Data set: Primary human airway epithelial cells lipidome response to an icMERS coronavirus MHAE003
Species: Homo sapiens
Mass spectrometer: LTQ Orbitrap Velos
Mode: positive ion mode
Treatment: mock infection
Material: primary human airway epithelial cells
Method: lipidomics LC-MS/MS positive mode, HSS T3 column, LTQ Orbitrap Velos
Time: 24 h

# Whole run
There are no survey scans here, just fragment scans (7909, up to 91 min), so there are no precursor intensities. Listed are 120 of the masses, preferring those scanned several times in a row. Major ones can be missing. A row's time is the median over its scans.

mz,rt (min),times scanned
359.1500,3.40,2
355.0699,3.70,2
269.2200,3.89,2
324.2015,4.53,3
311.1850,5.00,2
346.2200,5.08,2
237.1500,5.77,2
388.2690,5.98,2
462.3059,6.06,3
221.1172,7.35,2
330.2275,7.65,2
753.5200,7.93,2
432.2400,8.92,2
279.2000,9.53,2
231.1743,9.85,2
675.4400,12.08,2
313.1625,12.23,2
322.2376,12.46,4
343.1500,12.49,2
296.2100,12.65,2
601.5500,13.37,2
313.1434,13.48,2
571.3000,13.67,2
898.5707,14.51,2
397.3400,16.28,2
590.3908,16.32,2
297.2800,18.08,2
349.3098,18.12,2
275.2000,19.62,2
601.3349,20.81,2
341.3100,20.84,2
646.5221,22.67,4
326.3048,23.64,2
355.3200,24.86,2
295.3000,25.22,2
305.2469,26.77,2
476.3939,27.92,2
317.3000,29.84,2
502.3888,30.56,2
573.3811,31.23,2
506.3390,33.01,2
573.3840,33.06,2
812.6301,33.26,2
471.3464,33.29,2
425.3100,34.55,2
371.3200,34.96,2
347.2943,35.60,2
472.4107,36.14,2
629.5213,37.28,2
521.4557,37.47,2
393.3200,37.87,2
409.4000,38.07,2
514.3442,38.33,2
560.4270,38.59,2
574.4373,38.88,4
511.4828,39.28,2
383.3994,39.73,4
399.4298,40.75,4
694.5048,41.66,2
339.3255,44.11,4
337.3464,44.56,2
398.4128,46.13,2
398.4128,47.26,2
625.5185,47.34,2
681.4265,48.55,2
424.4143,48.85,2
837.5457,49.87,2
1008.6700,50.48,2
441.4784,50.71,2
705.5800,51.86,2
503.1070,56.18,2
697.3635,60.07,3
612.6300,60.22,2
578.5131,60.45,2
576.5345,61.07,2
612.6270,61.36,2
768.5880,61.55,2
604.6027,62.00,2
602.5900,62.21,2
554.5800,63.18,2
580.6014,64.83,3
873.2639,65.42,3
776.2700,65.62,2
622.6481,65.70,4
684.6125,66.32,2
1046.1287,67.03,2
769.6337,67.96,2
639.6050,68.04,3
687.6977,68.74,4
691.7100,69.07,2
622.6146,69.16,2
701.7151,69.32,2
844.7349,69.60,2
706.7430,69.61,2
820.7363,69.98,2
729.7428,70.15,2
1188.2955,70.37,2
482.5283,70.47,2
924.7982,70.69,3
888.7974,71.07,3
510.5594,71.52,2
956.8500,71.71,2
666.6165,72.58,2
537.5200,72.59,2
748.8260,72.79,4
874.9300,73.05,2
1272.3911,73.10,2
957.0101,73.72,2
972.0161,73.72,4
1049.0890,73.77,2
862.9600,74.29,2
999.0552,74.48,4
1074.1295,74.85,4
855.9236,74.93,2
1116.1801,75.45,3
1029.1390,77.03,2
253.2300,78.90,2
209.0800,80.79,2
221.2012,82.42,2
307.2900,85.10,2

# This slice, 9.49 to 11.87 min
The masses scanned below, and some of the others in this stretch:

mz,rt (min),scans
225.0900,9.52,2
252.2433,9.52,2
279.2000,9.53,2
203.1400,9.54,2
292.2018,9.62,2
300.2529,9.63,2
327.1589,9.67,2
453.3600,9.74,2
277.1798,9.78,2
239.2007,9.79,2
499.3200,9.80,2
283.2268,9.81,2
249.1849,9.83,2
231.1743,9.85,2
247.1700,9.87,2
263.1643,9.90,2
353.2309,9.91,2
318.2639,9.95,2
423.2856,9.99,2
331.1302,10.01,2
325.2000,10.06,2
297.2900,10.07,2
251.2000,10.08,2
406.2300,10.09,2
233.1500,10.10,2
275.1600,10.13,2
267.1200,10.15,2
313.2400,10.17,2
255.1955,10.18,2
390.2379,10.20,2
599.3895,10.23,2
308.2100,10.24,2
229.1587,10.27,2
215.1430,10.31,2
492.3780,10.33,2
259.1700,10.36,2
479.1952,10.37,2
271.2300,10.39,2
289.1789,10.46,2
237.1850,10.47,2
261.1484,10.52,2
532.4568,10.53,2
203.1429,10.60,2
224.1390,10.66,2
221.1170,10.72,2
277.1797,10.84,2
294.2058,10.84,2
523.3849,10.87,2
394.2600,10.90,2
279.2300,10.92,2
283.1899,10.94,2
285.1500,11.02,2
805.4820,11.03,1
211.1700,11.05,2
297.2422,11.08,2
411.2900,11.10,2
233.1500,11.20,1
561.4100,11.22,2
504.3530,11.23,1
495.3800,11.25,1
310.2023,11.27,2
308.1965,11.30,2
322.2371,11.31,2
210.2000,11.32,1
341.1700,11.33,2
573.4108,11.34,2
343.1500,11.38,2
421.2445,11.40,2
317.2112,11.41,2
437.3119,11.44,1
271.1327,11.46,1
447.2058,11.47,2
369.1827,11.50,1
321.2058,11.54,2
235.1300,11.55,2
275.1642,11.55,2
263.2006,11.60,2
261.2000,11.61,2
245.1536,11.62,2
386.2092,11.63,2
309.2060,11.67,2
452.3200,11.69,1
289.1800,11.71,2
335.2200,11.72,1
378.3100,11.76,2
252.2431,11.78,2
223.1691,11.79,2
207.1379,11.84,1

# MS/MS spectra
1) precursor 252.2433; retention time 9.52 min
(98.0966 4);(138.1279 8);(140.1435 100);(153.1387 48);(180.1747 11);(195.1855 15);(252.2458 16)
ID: Peaks explained: 195.1855 C12H23N2+, 180.1747 C12H22N+, 153.1387 C9H17N2+, 140.1435 C9H18N+. Ion C15H30N3+, likely [M+H]+ of C15H29N3; structure open. (p = 0.96)

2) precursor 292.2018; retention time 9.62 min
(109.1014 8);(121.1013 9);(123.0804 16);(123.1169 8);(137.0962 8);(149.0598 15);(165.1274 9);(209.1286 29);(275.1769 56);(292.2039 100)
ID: Assigned ions: 275.1769 C16H23N2O2+, 209.1286 C11H17N2O2+, 149.0598 C9H9O2+, 123.0804 C8H11O+. Best formula C16H25N3O2 as [M+H]+; not identified further.

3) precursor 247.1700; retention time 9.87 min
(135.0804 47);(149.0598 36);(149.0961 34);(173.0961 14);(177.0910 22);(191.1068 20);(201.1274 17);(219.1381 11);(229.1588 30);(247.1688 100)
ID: Fragments: 149.0961 C10H13O+, 149.0598 C9H9O2+, 135.0804 C9H11O+. The ion is C16H23O2+. (p = 1.00)

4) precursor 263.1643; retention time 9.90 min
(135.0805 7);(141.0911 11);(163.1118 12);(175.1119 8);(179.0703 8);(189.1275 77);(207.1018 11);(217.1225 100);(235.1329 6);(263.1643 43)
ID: Fragment formulas: 217.1225 C14H17O2+, 189.1275 C13H17O+. The ion is C16H23O3+. (p = 1.00)

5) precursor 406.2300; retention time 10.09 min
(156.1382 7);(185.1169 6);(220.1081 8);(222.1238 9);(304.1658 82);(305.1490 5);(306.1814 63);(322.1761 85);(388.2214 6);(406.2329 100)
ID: Fragment formulas: 322.1761 C16H24N3O4+, 306.1814 C16H24N3O3+, 304.1658 C16H22N3O3+. Ion C21H32N3O5+, likely [M+H]+ of C21H31N3O5; structure open. (p = 0.91)

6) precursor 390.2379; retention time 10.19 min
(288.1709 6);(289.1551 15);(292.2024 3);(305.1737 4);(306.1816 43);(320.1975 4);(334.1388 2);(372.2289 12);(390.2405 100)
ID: Fragments: 372.2289 C21H30N3O3+, 306.1816 C16H24N3O3+, 289.1551 C16H21N2O3+, 288.1709 C16H22N3O2+. Ion C21H32N3O4+, likely [M+H]+ of C21H31N3O4; structure open. (p = 0.93)

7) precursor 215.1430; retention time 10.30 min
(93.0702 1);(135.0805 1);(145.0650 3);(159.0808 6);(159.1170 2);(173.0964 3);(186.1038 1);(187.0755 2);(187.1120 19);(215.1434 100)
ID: Fragments: 187.1120 C13H15O+, 159.0808 C11H11O+, 145.0650 C10H9O+. The ion is C15H19O+. (p = 1.00)

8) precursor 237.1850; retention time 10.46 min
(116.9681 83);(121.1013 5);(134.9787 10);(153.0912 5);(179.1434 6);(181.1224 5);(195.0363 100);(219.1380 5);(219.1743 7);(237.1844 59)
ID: Fragments: 219.1743 C15H23O+, 179.1434 C12H19O+. Ion C15H25O2+, likely [M+H]+ of C15H24O2; structure open. Much of the strong signal is not assigned to this ion.

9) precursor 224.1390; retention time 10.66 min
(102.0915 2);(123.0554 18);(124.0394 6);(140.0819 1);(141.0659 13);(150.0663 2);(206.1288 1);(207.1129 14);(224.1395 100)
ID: Fragment formulas: 207.1129 C11H15N2O2+, 141.0659 C6H9N2O2+, 124.0394 C6H6NO2+, 123.0554 C6H7N2O+. Ion C11H18N3O2+, likely [M+H]+ of C11H17N3O2; structure open. (p = 0.92)

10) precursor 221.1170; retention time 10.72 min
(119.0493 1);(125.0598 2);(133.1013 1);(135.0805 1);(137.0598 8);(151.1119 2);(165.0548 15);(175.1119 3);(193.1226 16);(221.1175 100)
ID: Assigned product ions: 193.1226 C12H17O2+, 175.1119 C12H15O+, 165.0548 C9H9O3+, 151.1119 C10H15O+, 137.0598 C8H9O2+, 125.0598 C7H9O2+. The ion is C13H17O3+. (p = 1.00)

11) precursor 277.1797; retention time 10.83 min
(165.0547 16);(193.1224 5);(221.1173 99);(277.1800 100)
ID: Fragments: 221.1173 C13H17O3+, 193.1224 C12H17O2+, 165.0547 C9H9O3+. The ion is C17H25O3+. (p = 1.00)

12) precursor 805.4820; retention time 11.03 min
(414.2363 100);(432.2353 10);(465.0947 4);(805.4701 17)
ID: Ion C42H66N6NaO8+, likely [2M+Na]+ of C21H33N3O4; structure open. Another ion of the same compound would help confirm this. (p = 0.73)

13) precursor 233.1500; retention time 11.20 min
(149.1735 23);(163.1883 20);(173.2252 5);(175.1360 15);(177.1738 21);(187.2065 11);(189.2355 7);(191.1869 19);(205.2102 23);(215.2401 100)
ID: Tentative composition C13H22NaO2+. Another ion of the same compound would help confirm this. Much of the strong signal is not assigned to this ion.

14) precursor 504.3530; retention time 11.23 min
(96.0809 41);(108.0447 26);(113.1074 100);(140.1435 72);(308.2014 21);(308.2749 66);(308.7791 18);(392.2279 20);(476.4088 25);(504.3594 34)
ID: Small ions: 140.1435 C9H18N+, 113.1074 C6H13N2+, 96.0809 C6H10N+.

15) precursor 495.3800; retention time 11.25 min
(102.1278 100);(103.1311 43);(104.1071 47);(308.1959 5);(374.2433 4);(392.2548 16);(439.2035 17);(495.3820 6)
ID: Small ions: 104.1071 C5H14NO+, 102.1278 C6H16N+. Possible markers: 104.1071 (choline).

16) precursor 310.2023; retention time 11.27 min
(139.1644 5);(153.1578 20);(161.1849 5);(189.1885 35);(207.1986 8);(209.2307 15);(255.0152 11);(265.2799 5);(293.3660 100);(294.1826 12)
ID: Tentative composition C17H28NO4+. This scan alone may not settle the call.

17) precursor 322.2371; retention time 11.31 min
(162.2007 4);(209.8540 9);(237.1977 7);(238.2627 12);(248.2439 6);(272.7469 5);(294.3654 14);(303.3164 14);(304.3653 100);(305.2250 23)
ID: Tentative composition C19H32NO3+. Much of the strong signal is not assigned to this ion.

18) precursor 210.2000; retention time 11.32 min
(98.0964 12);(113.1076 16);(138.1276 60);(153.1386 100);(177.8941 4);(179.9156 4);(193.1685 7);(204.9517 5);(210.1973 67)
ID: Unassigned.

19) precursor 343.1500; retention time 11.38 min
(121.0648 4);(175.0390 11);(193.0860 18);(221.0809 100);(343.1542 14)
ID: Tentative formulas, best first: C15H23N2O7+, score 0.36.

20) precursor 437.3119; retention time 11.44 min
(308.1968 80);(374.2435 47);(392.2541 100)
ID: Precursor loses C2H7N to 392.2541. Peaks explained: 392.2541 C21H34N3O4+, 374.2435 C21H32N3O3+, 308.1968 C16H26N3O3+. Tentative composition C23H41N4O4+. (p = 0.54)

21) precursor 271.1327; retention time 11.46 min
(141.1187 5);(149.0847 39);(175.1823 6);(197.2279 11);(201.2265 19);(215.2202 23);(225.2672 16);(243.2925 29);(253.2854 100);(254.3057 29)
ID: The ion is C17H19O3+. This scan alone may not settle the call. Much of the strong signal is not assigned to this ion.

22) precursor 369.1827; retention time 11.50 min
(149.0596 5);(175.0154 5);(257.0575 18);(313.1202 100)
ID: Precursor loses C4H8 to 313.1202. Fragment formulas: 313.1202 C17H17N2O4+, 257.0575 C13H9N2O4+, 149.0596 C9H9O2+. Tentative composition C21H25N2O4+. (p = 0.73)

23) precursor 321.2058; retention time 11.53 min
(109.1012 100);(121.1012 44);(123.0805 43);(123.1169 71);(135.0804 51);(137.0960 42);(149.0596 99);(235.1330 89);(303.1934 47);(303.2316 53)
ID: Assigned product ions: 235.1330 C14H19O3+, 149.0596 C9H9O2+, 135.0804 C9H11O+, 123.1169 C9H15+, 121.1012 C9H13+, 109.1012 C8H13+. Tentative composition C19H29O4+. (p = 0.81)

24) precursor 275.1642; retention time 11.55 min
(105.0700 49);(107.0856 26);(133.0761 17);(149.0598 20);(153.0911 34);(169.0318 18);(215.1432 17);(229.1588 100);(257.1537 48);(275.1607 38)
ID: Ion C17H23O3+, likely [M+H]+ of C17H22O3; structure open. (p = 0.82)

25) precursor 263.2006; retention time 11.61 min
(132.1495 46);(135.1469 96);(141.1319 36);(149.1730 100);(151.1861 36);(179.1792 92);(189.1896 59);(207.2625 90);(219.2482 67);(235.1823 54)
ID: Tentative composition C17H27O2+. This scan alone may not settle the call. Much of the strong signal is not assigned to this ion.

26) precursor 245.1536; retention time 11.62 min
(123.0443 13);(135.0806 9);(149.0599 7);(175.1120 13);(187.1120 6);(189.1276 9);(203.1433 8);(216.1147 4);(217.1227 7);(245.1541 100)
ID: Fragments: 175.1120 C12H15O+, 123.0443 C7H7O2+. The ion is C16H21O2+. (p = 0.93)

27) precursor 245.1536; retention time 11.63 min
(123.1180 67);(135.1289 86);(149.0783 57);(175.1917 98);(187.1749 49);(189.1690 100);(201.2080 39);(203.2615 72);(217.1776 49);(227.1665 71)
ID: The ion is C16H21O2+. This scan alone may not settle the call. Much of the strong signal is not assigned to this ion.

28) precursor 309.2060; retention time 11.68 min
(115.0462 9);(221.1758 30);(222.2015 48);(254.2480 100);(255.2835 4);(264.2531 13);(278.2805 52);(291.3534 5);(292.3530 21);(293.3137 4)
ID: The ion is C18H29O4+. This scan alone may not settle the call. Much of the strong signal is not assigned to this ion.

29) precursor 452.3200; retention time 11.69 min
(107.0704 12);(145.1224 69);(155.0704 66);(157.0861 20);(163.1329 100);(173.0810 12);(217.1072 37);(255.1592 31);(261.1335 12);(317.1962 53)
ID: Peaks explained: 163.1329 C8H19O3+, 145.1224 C8H17O2+. [M+NH4]+ of C22H42O8, probably Bis[2-(2-butoxyethoxy)ethyl] hexandioate, CCCCOCCOCCOC(=O)CCCCC(=O)OCCOCCOCCCC. (p = 0.72).
Structure candidates for C22H42O8 [M+NH4]+, most likely first: Bis[2-(2-butoxyethoxy)ethyl] hexandioate, CCCCOCCOCCOC(=O)CCCCC(=O)OCCOCCOCCCC 0.72; bis[2-[2-(2-methylpropoxy)ethoxy]ethyl] hexanedioate, CC(C)COCCOCCOC(=O)CCCCC(=O)OCCOCCOCC(C)C 0.07; bis[2-(2-butoxyethoxy)ethyl] 3-methylpentanedioate, CCCCOCCOCCOC(=O)CC(C)CC(=O)OCCOCCOCCCC 0.03; none of these 0.18

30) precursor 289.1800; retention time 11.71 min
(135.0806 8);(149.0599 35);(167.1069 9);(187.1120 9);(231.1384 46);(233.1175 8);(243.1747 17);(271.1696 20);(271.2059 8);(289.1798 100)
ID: Tentative composition C18H25O3+. (p = 0.76)

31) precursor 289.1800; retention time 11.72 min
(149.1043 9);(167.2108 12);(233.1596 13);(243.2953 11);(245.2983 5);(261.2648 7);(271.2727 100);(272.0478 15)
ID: Tentative composition C18H25O3+. This scan alone may not settle the call. Much of the strong signal is not assigned to this ion.

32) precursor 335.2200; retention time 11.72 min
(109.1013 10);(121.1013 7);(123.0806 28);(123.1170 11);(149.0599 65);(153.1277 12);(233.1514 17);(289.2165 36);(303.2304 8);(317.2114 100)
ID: Fragments: 317.2114 C20H29O3+, 289.2165 C19H29O2+, 149.0599 C9H9O2+, 123.0806 C8H11O+. Tentative composition C20H31O4+. (p = 0.80)

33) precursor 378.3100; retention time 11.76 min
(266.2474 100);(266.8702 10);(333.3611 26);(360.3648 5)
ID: Tentative formulas, best first: C22H40N3O2+, score 0.12.

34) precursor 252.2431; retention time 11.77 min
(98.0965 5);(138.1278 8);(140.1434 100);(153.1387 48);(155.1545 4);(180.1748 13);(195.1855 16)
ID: Ion C15H30N3+, likely [M+H]+ of C15H29N3; structure open. (p = 0.98)

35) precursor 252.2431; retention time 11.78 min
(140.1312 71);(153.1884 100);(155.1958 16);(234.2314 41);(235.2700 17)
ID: The ion is C15H30N3+. This scan alone may not settle the call. Much of the strong signal is not assigned to this ion.

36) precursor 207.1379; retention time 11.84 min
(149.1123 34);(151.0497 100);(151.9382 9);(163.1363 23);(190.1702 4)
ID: Tentative composition C13H19O2+. This scan alone may not settle the call. Much of the strong signal is not assigned to this ion.

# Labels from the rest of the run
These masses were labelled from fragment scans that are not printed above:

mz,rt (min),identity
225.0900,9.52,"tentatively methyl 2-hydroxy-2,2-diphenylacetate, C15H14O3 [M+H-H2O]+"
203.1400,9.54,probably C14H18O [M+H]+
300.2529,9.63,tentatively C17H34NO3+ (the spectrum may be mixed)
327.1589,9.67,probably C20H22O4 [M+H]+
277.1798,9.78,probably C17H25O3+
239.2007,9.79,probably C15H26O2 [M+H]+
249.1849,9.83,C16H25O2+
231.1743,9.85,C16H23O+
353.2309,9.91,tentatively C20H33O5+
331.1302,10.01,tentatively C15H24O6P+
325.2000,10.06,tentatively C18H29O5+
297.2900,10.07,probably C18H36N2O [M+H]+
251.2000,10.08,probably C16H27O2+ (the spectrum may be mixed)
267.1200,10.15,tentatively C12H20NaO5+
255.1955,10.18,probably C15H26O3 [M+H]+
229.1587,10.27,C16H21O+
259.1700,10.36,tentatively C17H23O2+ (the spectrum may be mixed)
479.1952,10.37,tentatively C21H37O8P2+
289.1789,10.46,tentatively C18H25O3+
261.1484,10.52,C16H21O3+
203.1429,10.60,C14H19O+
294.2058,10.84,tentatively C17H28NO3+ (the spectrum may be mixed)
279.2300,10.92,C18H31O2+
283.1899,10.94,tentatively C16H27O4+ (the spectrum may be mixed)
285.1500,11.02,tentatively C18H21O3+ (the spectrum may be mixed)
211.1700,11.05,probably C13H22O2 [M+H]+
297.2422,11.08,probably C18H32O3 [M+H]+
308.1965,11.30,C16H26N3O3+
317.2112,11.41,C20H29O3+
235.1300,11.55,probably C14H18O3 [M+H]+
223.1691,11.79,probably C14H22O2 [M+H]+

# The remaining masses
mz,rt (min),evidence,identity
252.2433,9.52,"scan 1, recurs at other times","probably C15H29N3 [M+H]+ (perhaps background, or a peak's tail)"
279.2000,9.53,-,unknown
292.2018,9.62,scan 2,probably C16H25N3O2 [M+H]+
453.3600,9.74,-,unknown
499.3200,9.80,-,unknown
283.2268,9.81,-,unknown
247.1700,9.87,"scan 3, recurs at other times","C16H23O2+ (perhaps background, or a peak's tail)"
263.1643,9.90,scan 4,C16H23O3+
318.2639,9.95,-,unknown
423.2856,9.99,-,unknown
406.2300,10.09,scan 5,probably C21H31N3O5 [M+H]+
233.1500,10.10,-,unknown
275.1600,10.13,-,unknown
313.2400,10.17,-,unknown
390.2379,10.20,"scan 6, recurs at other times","probably C21H31N3O4 [M+H]+ (perhaps background, or a peak's tail)"
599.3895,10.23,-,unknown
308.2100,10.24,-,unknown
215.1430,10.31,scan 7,C15H19O+
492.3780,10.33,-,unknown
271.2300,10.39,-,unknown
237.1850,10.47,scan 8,probably C15H24O2 [M+H]+ (the spectrum may be mixed)
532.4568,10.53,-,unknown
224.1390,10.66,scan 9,probably C11H17N3O2 [M+H]+
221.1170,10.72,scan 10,C13H17O3+
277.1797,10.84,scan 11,C17H25O3+
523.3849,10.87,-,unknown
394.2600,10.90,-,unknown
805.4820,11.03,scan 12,probably C21H33N3O4 [2M+Na]+
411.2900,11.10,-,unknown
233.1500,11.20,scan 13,tentatively C13H22NaO2+ (the spectrum may be mixed)
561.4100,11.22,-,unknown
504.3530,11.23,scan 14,unknown
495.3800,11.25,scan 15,unknown
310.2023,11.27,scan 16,tentatively C17H28NO4+
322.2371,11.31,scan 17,tentatively C19H32NO3+ (the spectrum may be mixed)
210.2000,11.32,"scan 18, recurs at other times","unknown (perhaps background, or a peak's tail)"
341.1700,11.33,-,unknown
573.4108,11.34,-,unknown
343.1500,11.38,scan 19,unknown
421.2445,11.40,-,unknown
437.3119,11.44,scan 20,tentatively C23H41N4O4+
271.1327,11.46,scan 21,probably C17H19O3+ (the spectrum may be mixed)
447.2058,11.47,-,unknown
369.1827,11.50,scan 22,tentatively C21H25N2O4+
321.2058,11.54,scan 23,tentatively C19H29O4+
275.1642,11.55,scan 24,probably C17H22O3 [M+H]+
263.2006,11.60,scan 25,tentatively C17H27O2+ (the spectrum may be mixed)
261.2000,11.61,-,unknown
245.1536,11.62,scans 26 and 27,C16H21O2+
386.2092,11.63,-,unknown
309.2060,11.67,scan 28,probably C18H29O4+ (the spectrum may be mixed)
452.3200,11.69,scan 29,"likely Bis[2-(2-butoxyethoxy)ethyl] hexandioate, C22H42O8 [M+NH4]+, usually a lab contaminant"
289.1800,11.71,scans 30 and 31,tentatively C18H25O3+
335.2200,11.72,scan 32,tentatively C20H31O4+
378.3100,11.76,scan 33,unknown
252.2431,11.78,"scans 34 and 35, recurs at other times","probably C15H29N3 [M+H]+ (perhaps background, or a peak's tail)"
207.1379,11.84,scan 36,tentatively C13H19O2+ (the spectrum may be mixed)